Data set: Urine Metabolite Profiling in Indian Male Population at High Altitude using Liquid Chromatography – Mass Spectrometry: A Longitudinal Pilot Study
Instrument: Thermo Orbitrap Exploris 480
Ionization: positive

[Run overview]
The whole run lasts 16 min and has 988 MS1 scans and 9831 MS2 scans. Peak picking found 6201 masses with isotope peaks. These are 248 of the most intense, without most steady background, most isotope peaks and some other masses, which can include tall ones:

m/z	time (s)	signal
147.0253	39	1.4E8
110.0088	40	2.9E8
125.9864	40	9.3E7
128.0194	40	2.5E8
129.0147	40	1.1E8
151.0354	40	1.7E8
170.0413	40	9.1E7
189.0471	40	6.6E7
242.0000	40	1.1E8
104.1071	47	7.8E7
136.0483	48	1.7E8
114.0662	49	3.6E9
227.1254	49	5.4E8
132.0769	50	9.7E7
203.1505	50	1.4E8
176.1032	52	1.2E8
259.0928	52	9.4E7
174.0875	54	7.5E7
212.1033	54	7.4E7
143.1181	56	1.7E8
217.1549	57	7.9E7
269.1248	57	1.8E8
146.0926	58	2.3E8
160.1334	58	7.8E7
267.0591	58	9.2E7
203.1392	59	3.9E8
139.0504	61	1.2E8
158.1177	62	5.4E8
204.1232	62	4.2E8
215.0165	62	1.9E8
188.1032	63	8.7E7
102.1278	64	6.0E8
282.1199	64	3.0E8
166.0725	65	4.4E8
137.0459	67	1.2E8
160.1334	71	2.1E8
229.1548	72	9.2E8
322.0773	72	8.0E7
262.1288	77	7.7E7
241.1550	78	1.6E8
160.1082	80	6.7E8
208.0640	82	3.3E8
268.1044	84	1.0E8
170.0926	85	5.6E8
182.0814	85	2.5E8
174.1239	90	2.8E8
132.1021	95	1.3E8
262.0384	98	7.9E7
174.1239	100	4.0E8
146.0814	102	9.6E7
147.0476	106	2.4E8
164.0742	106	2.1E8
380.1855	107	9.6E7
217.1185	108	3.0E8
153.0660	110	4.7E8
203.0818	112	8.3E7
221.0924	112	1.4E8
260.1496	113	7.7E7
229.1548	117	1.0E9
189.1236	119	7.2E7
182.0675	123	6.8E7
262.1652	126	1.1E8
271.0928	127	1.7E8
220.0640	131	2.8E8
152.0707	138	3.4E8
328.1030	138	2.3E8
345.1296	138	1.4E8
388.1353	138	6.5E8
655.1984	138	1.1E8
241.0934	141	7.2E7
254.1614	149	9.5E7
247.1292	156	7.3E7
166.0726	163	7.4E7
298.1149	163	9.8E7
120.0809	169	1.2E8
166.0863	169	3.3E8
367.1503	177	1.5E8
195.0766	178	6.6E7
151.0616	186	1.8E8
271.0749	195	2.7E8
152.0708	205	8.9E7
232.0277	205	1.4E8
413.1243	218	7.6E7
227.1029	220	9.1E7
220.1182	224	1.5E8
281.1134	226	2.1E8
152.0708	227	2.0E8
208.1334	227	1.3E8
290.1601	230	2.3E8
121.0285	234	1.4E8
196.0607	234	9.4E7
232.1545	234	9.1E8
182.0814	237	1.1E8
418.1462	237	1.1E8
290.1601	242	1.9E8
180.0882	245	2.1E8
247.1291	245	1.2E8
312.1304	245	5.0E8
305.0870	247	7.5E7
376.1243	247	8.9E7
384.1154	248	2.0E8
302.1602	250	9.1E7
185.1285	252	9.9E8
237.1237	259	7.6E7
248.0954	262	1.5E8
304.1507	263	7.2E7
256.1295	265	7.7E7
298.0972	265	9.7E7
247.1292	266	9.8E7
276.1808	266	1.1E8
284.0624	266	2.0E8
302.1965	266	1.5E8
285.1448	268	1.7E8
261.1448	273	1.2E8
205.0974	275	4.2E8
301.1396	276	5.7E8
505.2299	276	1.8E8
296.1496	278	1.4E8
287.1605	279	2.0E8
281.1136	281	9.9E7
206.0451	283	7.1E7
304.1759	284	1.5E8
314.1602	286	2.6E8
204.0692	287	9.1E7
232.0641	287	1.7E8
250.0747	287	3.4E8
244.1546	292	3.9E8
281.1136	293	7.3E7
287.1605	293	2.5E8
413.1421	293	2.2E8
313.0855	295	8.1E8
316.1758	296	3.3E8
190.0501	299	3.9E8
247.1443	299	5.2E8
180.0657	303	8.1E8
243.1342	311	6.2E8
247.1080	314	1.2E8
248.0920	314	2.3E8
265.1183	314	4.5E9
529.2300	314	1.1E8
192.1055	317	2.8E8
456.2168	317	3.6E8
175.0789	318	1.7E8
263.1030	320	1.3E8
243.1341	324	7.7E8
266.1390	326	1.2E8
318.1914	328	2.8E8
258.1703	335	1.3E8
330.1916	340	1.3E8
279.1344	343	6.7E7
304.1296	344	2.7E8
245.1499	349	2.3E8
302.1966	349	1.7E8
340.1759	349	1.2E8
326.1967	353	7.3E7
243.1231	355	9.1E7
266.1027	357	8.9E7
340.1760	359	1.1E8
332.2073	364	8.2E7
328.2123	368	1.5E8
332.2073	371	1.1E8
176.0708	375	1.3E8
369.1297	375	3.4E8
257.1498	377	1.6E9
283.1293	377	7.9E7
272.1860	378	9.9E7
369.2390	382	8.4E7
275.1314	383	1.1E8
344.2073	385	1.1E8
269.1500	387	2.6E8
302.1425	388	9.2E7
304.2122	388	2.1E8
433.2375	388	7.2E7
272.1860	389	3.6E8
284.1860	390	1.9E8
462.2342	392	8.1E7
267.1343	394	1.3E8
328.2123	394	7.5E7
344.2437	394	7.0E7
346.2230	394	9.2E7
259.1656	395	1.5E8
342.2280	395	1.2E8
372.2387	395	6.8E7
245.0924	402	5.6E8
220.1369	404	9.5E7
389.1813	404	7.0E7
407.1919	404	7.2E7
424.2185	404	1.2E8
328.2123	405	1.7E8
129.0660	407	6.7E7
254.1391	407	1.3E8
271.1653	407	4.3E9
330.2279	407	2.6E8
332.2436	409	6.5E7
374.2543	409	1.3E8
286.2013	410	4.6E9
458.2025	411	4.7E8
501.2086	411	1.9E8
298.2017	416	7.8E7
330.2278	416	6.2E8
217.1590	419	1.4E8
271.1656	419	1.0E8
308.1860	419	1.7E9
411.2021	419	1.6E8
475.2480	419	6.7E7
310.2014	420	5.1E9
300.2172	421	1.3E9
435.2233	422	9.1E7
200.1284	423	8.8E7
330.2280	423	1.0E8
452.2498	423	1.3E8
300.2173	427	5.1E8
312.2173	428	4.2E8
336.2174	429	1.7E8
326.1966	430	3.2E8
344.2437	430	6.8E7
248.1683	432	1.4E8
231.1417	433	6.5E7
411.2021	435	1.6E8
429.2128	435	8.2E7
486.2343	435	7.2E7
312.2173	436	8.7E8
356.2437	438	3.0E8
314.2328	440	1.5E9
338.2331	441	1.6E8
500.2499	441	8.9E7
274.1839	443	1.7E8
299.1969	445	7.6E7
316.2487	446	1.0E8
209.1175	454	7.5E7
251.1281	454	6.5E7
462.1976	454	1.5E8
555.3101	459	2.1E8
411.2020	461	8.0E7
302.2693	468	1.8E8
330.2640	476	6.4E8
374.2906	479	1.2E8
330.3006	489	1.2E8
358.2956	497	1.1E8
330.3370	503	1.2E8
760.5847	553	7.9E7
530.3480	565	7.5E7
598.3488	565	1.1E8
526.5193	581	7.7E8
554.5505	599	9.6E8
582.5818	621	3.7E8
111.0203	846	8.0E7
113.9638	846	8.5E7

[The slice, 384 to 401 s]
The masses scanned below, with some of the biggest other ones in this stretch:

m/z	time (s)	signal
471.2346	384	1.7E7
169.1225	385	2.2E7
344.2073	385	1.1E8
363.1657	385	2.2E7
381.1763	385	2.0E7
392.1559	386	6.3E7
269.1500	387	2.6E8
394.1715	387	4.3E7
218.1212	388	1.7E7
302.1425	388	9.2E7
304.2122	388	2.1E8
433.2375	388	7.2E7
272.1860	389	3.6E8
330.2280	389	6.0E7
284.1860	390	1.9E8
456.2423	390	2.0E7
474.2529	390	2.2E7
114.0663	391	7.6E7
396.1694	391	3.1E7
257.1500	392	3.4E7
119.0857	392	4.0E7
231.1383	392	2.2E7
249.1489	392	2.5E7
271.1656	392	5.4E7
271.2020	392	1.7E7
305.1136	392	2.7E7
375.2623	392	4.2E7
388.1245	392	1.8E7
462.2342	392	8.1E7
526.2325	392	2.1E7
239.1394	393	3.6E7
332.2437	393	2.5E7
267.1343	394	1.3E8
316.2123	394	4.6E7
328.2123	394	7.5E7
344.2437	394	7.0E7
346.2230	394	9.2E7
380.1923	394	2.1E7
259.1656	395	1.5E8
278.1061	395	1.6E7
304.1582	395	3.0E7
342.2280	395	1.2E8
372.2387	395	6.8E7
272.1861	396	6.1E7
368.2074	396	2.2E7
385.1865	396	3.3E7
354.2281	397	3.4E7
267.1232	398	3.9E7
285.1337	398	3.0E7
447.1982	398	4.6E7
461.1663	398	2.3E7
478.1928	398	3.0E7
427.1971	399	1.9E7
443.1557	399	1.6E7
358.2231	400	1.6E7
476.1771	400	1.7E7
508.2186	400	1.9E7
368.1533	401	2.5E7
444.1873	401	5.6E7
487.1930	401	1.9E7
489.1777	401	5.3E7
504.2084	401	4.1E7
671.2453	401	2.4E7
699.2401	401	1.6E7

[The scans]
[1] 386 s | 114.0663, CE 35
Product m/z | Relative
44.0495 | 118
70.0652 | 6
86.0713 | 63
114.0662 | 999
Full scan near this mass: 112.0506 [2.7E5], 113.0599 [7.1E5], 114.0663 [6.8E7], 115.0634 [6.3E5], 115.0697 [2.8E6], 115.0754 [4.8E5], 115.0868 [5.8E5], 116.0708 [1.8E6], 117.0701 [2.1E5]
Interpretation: Likely formula C4H7N3O ([M+H]+, ion C4H8N3O+).
Candidates for C4H7N3O [M+H]+, with the chance of each:
Creatinine, CN1CC(=O)NC1=N (36%)
other (64%)

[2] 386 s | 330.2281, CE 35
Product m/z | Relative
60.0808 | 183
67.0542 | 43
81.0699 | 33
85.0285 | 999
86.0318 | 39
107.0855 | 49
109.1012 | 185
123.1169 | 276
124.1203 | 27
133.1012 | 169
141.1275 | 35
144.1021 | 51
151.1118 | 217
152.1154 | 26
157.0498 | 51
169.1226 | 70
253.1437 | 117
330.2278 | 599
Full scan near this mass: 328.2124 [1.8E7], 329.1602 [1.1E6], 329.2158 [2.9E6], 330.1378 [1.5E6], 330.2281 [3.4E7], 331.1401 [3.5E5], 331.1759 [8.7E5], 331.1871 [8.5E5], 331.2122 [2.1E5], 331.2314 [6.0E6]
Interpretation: Assigned product ions: 123.1169 C9H15+, 85.0285 C4H5O2+. [M+H]+ of CAR 10:1;O, C17H31NO5 (rule-based lipid annotation).

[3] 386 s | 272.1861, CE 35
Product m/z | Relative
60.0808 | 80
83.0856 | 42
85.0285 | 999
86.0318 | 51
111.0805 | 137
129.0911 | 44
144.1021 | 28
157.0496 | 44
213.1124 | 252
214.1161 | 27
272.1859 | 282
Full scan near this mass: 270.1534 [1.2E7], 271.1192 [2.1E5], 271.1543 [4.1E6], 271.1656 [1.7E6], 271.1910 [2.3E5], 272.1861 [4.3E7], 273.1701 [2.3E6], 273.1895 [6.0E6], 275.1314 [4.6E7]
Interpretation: Peaks explained: 213.1124 C11H17O4+, 111.0805 C7H11O+, 85.0285 C4H5O2+, 60.0808 C3H10N+. Lipid: CAR 7:1 (C14H25NO4, [M+H]+).

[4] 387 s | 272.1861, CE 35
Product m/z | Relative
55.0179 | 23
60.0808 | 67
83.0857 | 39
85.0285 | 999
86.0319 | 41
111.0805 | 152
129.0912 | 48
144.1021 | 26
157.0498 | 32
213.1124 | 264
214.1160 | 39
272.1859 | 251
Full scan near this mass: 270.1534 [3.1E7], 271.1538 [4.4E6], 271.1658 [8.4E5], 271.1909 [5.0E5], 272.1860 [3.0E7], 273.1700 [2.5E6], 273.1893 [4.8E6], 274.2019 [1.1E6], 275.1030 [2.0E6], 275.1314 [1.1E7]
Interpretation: Fragments are those of a acylcarnitine. Mass fits CAR 7:1, C14H25NO4, as [M+H]+.

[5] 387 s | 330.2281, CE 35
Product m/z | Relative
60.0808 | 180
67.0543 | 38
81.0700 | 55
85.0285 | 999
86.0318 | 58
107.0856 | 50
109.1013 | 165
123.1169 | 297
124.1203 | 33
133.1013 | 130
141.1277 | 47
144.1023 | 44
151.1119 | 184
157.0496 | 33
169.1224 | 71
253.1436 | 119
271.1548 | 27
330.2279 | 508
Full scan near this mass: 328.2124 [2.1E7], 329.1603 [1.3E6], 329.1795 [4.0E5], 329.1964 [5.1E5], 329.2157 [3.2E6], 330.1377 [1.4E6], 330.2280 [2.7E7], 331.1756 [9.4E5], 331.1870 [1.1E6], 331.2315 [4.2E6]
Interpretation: Fragment formulas: 123.1169 C9H15+, 85.0285 C4H5O2+. Level 3: CAR 10:1;O | C17H31NO5 | [M+H]+.

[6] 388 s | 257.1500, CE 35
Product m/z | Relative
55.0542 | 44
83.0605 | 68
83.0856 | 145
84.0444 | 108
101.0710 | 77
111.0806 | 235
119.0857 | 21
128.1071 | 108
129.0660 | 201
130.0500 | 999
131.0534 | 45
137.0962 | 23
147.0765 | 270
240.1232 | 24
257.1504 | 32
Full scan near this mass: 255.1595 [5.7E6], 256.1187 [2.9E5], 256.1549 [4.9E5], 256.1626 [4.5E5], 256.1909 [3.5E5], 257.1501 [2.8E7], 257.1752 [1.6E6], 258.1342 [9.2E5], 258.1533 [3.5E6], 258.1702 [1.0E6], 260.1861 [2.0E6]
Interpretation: Assigned ions: 147.0765 C5H11N2O3+, 130.0500 C5H8NO3+, 111.0806 C7H11O+. Likely formula C12H20N2O4 ([M+H]+, ion C12H21N2O4+).
Candidates for C12H20N2O4 [M+H]+, with the chance of each:
N(2)-[(2E)-3-methylhex-2-enoyl]-glutamine, CCCC(C)=CC(=O)NC(CCC(N)=O)C(=O)O (17%)
5-amino-2-(hept-2-enoylamino)-5-oxopentanoic acid, CCCCC=CC(=O)NC(CCC(N)=O)C(=O)O (in silico) (6%)
other (77%)

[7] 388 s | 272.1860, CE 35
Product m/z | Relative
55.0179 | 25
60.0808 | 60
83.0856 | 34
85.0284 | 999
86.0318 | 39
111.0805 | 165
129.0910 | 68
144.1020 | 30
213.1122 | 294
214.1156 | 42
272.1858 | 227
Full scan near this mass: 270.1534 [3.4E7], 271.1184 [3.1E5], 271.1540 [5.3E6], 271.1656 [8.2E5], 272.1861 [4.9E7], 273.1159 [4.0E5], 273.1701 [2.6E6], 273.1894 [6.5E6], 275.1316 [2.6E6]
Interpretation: Fragment formulas: 213.1122 C11H17O4+, 129.0910 C7H13O2+, 111.0805 C7H11O+, 85.0284 C4H5O2+. Fragments are those of a acylcarnitine. Mass fits CAR 7:1, C14H25NO4, as [M+H]+.

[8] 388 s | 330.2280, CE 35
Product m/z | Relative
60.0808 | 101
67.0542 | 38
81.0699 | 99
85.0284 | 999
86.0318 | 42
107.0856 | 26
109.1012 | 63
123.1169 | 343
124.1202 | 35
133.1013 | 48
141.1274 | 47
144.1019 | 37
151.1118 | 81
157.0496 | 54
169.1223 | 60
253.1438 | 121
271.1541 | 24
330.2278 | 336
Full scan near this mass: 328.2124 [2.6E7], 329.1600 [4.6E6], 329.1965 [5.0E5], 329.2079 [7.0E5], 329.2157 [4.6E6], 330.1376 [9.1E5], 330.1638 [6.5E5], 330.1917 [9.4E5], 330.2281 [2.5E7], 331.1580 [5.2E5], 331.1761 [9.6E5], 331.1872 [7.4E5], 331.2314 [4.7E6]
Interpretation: Fragments: 253.1438 C14H21O4+, 151.1118 C10H15O+, 123.1169 C9H15+, 85.0284 C4H5O2+, 81.0699 C6H9+, 60.0808 C3H10N+. Lipid: CAR 10:1;O (C17H31NO5, [M+H]+).

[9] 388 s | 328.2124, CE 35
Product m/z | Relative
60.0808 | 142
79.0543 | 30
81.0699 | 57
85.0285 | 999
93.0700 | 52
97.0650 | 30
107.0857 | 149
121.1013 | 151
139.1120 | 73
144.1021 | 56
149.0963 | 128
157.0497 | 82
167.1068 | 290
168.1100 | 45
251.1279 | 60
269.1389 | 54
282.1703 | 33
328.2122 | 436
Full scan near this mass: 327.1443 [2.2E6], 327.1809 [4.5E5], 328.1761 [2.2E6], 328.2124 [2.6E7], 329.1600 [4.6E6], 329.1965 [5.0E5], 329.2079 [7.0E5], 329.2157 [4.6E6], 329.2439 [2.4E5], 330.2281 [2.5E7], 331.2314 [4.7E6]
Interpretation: CAR 10:2;O, C17H29NO5, [M+H]+; acylcarnitine by its class-specific fragments.

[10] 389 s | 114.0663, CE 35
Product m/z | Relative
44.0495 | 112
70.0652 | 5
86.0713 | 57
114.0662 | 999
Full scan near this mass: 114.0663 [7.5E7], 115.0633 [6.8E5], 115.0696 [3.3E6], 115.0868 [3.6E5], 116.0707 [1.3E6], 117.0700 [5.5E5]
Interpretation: Likely formula C4H7N3O ([M+H]+, ion C4H8N3O+).
Candidates for C4H7N3O [M+H]+, with the chance of each:
Creatinine, CN1CC(=O)NC1=N (36%)
other (64%)

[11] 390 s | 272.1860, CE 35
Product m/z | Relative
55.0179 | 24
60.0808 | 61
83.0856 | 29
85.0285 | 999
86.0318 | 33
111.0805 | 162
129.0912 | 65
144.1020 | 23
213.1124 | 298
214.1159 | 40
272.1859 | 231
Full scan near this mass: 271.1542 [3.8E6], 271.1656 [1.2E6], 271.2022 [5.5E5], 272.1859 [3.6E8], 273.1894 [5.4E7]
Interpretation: Fragments: 213.1124 C11H17O4+, 129.0912 C7H13O2+, 111.0805 C7H11O+, 85.0285 C4H5O2+. Level 3: CAR 7:1 | C14H25NO4 | [M+H]+. Double-bond position and branching are not determined.

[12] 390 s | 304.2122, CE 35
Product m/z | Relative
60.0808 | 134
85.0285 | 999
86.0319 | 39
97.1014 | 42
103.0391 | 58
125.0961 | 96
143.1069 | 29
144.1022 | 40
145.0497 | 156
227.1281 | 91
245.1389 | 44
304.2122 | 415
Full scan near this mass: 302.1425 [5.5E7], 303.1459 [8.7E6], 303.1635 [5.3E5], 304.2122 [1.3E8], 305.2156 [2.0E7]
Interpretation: Assigned ions: 145.0497 C6H9O4+, 125.0961 C8H13O+, 85.0285 C4H5O2+, 60.0808 C3H10N+. CAR 8:0;O, C15H29NO5, [M+H]+; acylcarnitine by its class-specific fragments. The places of the oxygens and of any double bond are not determined.

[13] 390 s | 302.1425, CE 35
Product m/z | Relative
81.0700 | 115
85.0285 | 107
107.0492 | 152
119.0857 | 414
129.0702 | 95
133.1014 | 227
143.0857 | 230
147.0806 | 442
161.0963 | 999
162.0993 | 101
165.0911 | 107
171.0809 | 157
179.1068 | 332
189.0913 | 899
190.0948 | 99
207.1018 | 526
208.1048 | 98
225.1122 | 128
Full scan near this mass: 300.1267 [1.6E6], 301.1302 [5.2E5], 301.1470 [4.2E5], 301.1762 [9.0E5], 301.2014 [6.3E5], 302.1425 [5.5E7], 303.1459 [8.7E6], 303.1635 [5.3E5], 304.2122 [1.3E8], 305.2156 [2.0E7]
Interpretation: Assigned ions: 207.1018 C12H15O3+, 189.0913 C12H13O2+, 161.0963 C11H13O+. Ion formula C14H24NO4S+; adduct and structure open.

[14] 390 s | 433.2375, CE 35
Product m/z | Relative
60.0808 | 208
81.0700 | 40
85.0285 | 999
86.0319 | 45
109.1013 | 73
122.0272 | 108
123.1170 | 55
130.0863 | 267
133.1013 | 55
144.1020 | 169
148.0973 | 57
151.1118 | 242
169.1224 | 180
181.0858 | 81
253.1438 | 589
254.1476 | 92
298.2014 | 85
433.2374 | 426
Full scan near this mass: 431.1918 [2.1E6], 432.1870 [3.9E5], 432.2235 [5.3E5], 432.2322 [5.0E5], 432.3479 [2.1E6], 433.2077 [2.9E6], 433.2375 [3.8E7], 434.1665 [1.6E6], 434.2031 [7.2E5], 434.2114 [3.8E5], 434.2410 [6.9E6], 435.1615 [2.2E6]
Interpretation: Assigned ions: 253.1438 C14H21O4+, 130.0863 C6H12NO2+, 85.0285 C4H5O2+. Likely formula C20H36N2O6S ([M+H]+, ion C20H37N2O6S+).
Candidates for C20H36N2O6S [M+H]+, with the chance of each:
CCCCCC=CC(CC(=O)OC(CC(=O)[O-])C[N+](C)(C)C)SCC(N)C(=O)O (in silico) (14%)
CCCCCC=CC(CC(=O)OC(CCC(=O)[O-])[N+](C)(C)C)SCC(N)C(=O)O (in silico) (3%)
other (83%)

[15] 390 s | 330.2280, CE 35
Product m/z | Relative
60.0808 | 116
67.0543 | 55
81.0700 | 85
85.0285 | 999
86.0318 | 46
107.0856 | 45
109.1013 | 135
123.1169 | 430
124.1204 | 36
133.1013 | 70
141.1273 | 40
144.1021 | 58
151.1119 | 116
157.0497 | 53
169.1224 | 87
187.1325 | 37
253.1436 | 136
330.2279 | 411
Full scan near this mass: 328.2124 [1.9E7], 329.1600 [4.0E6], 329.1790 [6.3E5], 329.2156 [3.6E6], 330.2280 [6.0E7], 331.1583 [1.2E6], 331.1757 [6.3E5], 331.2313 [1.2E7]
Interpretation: acylcarnitine; CAR 10:1;O; C17H31NO5; [M+H]+. The places of the oxygens and of any double bond are not determined.

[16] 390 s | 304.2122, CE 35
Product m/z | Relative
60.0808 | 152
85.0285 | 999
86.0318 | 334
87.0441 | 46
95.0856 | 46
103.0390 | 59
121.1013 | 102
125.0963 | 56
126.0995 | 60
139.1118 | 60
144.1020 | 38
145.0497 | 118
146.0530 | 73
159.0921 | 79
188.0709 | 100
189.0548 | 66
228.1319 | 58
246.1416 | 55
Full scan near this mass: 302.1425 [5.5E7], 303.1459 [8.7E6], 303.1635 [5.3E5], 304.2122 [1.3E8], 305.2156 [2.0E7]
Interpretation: Assigned product ions: 145.0497 C6H9O4+, 85.0285 C4H5O2+, 60.0808 C3H10N+. Fragments are those of a acylcarnitine. Mass fits CAR 8:0;O, C15H29NO5, as [M+H]+. The places of the oxygens and of any double bond are not determined.

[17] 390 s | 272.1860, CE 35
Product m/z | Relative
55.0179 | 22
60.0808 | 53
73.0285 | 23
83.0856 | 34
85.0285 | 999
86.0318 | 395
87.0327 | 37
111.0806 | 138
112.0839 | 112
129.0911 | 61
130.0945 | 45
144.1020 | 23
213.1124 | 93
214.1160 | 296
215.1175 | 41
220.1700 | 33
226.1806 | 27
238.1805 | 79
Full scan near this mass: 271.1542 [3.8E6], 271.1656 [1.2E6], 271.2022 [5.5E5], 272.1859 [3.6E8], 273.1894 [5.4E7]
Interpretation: Fragment formulas: 111.0806 C7H11O+, 85.0285 C4H5O2+. Lipid: CAR 7:1 (C14H25NO4, [M+H]+). The chain is known only by its carbons and double bonds.

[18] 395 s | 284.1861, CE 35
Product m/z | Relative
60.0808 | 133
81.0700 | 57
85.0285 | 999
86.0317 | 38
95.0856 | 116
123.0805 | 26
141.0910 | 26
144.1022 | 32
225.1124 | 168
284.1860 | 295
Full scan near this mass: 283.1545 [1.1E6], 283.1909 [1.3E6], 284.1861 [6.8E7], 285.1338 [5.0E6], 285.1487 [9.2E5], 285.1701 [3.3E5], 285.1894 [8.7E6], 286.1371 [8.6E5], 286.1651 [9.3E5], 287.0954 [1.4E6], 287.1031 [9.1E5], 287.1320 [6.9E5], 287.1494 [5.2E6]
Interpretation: Peaks explained: 225.1124 C12H17O4+, 85.0285 C4H5O2+, 60.0808 C3H10N+. Fragments are those of a acylcarnitine. Mass fits CAR 8:2, C15H25NO4, as [M+H]+. Double-bond position and branching are not determined.

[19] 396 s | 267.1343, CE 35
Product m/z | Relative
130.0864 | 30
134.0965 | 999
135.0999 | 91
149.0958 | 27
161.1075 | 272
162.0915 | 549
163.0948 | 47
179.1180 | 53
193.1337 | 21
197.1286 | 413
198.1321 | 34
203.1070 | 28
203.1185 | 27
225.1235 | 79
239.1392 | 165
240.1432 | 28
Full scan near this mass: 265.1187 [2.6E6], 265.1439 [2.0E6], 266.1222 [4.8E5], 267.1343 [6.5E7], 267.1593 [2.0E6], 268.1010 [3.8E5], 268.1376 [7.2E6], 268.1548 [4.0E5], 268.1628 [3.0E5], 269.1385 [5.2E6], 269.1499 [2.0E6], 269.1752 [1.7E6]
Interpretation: Assigned product ions: 197.1286 C10H17N2O2+, 162.0915 C10H12NO+, 161.1075 C10H13N2+, 134.0965 C9H12N+. Likely formula C13H18N2O4 ([M+H]+, ion C13H19N2O4+).
Candidates for C13H18N2O4 [M+H]+, with the chance of each:
CC(=O)NC(CCCCn1cccc1C=O)C(=O)O (in silico) (19%)
other (81%)

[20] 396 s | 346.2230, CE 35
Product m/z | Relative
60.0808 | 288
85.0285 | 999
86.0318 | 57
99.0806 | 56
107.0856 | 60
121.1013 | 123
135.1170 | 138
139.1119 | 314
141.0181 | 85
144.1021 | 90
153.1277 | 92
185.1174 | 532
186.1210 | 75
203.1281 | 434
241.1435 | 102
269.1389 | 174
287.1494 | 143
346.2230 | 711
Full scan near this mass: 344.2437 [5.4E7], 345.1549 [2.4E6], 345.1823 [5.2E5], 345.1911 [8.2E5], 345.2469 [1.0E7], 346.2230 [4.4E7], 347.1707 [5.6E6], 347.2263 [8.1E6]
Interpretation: [M+H]+ of CAR 10:1;O2, C17H31NO6 (rule-based lipid annotation).

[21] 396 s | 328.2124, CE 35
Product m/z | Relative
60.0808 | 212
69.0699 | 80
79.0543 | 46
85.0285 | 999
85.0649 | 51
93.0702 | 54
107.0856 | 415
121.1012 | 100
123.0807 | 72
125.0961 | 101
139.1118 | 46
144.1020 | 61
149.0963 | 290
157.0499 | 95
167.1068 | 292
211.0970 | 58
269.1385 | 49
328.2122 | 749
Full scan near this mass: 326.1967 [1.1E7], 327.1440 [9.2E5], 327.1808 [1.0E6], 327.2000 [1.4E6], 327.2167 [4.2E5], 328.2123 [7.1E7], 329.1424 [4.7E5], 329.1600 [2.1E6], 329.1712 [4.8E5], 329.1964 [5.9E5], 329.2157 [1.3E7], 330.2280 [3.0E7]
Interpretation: Comes out with scan 20, and the two masses fit one molecule, C17H31NO6, as [M+H]+ there and [M+H-H2O]+ here. From this scan alone: Fragments: 107.0856 C8H11+, 85.0285 C4H5O2+. Fragments are those of a acylcarnitine. Mass fits CAR 10:2;O, C17H29NO5, as [M+H]+. Only the carbons, unsaturation and extra oxygens of the chain are known.

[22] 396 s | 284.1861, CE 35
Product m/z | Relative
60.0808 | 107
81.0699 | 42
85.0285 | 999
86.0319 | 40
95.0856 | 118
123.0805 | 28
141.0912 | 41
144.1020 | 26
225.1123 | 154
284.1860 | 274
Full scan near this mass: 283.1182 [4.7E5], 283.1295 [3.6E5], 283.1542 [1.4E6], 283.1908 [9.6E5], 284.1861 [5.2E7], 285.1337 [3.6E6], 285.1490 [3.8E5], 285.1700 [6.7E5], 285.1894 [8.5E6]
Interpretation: Assigned product ions: 225.1123 C12H17O4+, 95.0856 C7H11+, 85.0285 C4H5O2+. [M+H]+ of CAR 8:2, C15H25NO4 (rule-based lipid annotation). Double-bond position and branching are not determined.

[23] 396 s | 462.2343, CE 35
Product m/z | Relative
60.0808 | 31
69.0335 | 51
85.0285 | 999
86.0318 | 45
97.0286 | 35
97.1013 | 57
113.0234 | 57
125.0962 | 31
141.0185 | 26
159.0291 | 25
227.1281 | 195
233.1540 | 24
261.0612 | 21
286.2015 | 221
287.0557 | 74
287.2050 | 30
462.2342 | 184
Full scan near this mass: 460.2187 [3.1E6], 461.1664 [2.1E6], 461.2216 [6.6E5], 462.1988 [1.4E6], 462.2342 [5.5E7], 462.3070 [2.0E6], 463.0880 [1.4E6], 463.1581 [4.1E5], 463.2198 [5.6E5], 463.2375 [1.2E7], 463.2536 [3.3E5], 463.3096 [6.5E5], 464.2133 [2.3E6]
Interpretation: Assigned ions: 286.2015 C15H28NO4+, 227.1281 C12H19O4+, 85.0285 C4H5O2+. Ion formula C21H36NO10+; adduct and structure open.

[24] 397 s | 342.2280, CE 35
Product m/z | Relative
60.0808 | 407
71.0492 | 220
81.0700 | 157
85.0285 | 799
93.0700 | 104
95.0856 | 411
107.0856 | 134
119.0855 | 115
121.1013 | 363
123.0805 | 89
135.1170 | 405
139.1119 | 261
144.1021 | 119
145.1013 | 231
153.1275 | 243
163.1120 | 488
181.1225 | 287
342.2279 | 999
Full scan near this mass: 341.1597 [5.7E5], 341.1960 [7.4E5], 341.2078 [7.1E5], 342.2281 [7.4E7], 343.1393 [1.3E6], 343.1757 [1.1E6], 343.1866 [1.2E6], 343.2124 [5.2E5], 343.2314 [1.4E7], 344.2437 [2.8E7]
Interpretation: Fragment formulas: 163.1120 C11H15O+, 95.0856 C7H11+, 85.0285 C4H5O2+. Fragments are those of a acylcarnitine. Mass fits CAR 11:2;O, C18H31NO5, as [M+H]+.

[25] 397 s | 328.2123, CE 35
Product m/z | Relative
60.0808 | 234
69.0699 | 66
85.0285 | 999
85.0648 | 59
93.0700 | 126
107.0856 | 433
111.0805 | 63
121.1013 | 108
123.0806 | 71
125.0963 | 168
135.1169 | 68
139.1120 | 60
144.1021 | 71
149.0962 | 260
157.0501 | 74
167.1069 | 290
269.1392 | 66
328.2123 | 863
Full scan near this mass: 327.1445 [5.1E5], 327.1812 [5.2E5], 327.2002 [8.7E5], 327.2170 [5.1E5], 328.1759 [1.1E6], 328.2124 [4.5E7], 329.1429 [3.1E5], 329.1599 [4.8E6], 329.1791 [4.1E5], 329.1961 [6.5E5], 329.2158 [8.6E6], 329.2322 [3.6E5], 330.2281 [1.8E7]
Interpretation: Comes out with scan 20, and the two masses fit one molecule, C17H31NO6, as [M+H]+ there and [M+H-H2O]+ here. Going by this scan only: Fragments: 167.1069 C10H15O2+, 107.0856 C8H11+, 85.0285 C4H5O2+. CAR 10:2;O, C17H29NO5, [M+H]+; acylcarnitine by its class-specific fragments. Only the carbons, unsaturation and extra oxygens of the chain are known.

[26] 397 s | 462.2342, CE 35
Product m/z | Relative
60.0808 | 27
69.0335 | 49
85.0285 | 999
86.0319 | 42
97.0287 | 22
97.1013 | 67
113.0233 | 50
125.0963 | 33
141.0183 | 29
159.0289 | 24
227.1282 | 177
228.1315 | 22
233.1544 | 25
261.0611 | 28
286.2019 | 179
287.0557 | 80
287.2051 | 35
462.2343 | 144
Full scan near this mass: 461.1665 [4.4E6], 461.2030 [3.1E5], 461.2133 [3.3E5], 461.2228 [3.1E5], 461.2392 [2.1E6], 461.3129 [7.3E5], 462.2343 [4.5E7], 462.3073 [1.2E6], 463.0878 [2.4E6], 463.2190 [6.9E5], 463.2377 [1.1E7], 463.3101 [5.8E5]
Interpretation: Peaks explained: 286.2019 C15H28NO4+, 227.1282 C12H19O4+, 113.0233 C5H5O3+, 97.1013 C7H13+, 85.0285 C4H5O2+, 69.0335 C4H5O+. Ion formula C21H36NO10+; adduct and structure open.

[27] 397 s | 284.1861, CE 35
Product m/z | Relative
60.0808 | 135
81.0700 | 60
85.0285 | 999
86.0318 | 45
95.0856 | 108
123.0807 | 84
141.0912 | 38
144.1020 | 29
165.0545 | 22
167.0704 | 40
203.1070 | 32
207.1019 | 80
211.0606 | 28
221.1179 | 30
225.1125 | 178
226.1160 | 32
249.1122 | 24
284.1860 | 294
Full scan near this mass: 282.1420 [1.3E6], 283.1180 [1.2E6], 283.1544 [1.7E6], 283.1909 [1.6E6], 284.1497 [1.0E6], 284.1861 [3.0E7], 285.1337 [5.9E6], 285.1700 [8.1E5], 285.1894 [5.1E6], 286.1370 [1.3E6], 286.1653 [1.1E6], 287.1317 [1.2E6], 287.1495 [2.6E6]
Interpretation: Assigned product ions: 225.1125 C12H17O4+, 85.0285 C4H5O2+, 60.0808 C3H10N+. acylcarnitine; CAR 8:2; C15H25NO4; [M+H]+.

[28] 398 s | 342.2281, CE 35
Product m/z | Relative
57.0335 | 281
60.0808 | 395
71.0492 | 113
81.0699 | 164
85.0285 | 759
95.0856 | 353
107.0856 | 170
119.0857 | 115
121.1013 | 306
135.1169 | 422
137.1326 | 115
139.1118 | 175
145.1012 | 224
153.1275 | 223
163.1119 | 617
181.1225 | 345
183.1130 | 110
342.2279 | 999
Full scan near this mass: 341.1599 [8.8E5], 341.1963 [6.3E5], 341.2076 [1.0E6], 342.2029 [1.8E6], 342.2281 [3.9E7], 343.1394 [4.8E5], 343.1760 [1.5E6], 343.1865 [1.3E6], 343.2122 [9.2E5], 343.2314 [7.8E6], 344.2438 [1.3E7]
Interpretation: Fragments: 163.1119 C11H15O+, 85.0285 C4H5O2+. Lipid: CAR 11:2;O (C18H31NO5, [M+H]+).

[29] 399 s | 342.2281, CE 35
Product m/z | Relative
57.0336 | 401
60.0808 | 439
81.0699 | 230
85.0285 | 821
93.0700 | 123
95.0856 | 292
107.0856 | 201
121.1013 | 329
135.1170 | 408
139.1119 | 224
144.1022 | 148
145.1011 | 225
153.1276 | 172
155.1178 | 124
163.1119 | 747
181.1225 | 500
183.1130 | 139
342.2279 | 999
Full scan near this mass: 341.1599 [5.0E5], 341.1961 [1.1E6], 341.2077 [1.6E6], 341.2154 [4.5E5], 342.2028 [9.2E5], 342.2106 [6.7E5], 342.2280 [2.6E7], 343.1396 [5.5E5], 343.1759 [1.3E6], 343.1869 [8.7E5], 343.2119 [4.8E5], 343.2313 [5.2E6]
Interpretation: Assigned product ions: 181.1225 C11H17O2+, 163.1119 C11H15O+, 85.0285 C4H5O2+, 60.0808 C3H10N+. Lipid: CAR 11:2;O (C18H31NO5, [M+H]+). The places of the oxygens and of any double bond are not determined.

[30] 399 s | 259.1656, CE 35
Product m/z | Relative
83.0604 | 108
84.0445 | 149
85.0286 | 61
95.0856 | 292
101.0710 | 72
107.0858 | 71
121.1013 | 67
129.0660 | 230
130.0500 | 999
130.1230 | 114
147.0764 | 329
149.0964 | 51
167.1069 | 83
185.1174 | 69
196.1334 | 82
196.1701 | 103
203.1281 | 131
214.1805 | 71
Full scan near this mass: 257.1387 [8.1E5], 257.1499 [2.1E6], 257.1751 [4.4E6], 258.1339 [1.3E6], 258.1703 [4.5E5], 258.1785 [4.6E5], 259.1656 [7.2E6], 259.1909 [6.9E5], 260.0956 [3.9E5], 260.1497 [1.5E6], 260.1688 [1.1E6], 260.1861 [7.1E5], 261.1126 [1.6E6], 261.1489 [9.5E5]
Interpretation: Assigned ions: 147.0764 C5H11N2O3+, 130.0500 C5H8NO3+, 129.0660 C5H9N2O2+, 95.0856 C7H11+. [M+H]+ of C12H22N2O4; a weak lead is 4-methylhexanoylglutamine, CCC(C)CCC(=O)NC(CCC(N)=O)C(=O)O or something close to it.

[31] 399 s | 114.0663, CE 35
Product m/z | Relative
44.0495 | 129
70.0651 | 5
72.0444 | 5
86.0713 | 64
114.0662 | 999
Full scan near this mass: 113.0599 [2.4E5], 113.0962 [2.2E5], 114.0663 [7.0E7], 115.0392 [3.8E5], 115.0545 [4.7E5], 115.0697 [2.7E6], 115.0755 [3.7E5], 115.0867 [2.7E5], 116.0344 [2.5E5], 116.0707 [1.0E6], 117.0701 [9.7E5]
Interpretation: Peaks explained: 86.0713 C3H8N3+, 44.0495 C2H6N+. Likely formula C4H7N3O ([M+H]+, ion C4H8N3O+).
Candidates for C4H7N3O [M+H]+, with the chance of each:
Creatinine, Cn1cc(O)nc1N (36%)
other (64%)

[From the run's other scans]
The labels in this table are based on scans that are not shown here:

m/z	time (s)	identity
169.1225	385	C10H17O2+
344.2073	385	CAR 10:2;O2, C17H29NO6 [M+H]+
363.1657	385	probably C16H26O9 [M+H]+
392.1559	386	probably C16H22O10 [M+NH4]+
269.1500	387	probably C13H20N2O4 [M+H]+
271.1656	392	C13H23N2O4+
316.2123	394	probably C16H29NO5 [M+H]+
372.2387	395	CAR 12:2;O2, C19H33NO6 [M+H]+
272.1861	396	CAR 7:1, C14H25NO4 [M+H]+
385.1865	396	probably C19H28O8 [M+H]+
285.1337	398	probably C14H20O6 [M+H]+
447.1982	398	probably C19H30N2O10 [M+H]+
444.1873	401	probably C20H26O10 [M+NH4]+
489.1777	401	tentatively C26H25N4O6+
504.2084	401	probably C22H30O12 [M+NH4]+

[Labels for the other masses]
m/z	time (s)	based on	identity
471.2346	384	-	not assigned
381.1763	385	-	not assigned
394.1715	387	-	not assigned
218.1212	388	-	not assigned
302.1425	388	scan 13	C14H24NO4S+
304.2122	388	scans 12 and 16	CAR 8:0;O, C15H29NO5 [M+H]+
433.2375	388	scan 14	probably C20H36N2O6S [M+H]+
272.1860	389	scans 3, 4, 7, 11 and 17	CAR 7:1, C14H25NO4 [M+H]+
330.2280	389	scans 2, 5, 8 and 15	CAR 10:1;O, C17H31NO5 [M+H]+
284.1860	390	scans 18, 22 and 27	CAR 8:2, C15H25NO4 [M+H]+
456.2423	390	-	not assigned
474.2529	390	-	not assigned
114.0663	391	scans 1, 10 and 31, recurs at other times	probably C4H7N3O [M+H]+ (perhaps background, or a peak's tail)
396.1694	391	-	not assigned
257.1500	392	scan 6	probably C12H20N2O4 [M+H]+
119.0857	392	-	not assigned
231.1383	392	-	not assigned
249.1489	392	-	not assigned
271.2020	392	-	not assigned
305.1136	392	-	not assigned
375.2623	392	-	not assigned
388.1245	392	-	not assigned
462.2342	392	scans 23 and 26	C21H36NO10+
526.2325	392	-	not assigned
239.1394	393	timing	probably an in-source fragment of the molecule that gives 267.1343 (C13H18N2O4)
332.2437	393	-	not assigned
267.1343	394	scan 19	probably C13H18N2O4 [M+H]+
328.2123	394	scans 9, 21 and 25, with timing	CAR 10:2;O, C17H29NO5 [M+H]+, though it may just be [M+H-H2O]+ of the molecule that gives 346.2230 (CAR 10:1;O2)
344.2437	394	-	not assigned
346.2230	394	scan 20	CAR 10:1;O2, C17H31NO6 [M+H]+
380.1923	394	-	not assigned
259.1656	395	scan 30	tentatively 4-methylhexanoylglutamine or an isomer, C12H22N2O4 [M+H]+
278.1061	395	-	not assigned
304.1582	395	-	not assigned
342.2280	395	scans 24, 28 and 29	CAR 11:2;O, C18H31NO5 [M+H]+
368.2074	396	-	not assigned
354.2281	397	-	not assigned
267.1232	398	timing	probably [M+H-H2O]+ of the molecule that gives 285.1337 (C14H20O6)
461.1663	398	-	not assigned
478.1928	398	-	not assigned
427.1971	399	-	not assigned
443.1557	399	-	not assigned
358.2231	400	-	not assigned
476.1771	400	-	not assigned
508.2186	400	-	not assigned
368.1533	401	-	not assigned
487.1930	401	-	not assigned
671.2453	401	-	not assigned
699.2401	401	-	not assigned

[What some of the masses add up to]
- At 394 s, 2 masses probably come from one molecule, C13H18N2O4: 267.1343 [M+H]+ and 239.1394 fragment.
- At 398 s, 2 masses probably come from one molecule, C14H20O6: 285.1337 [M+H]+ and 267.1232 [M+H-H2O]+.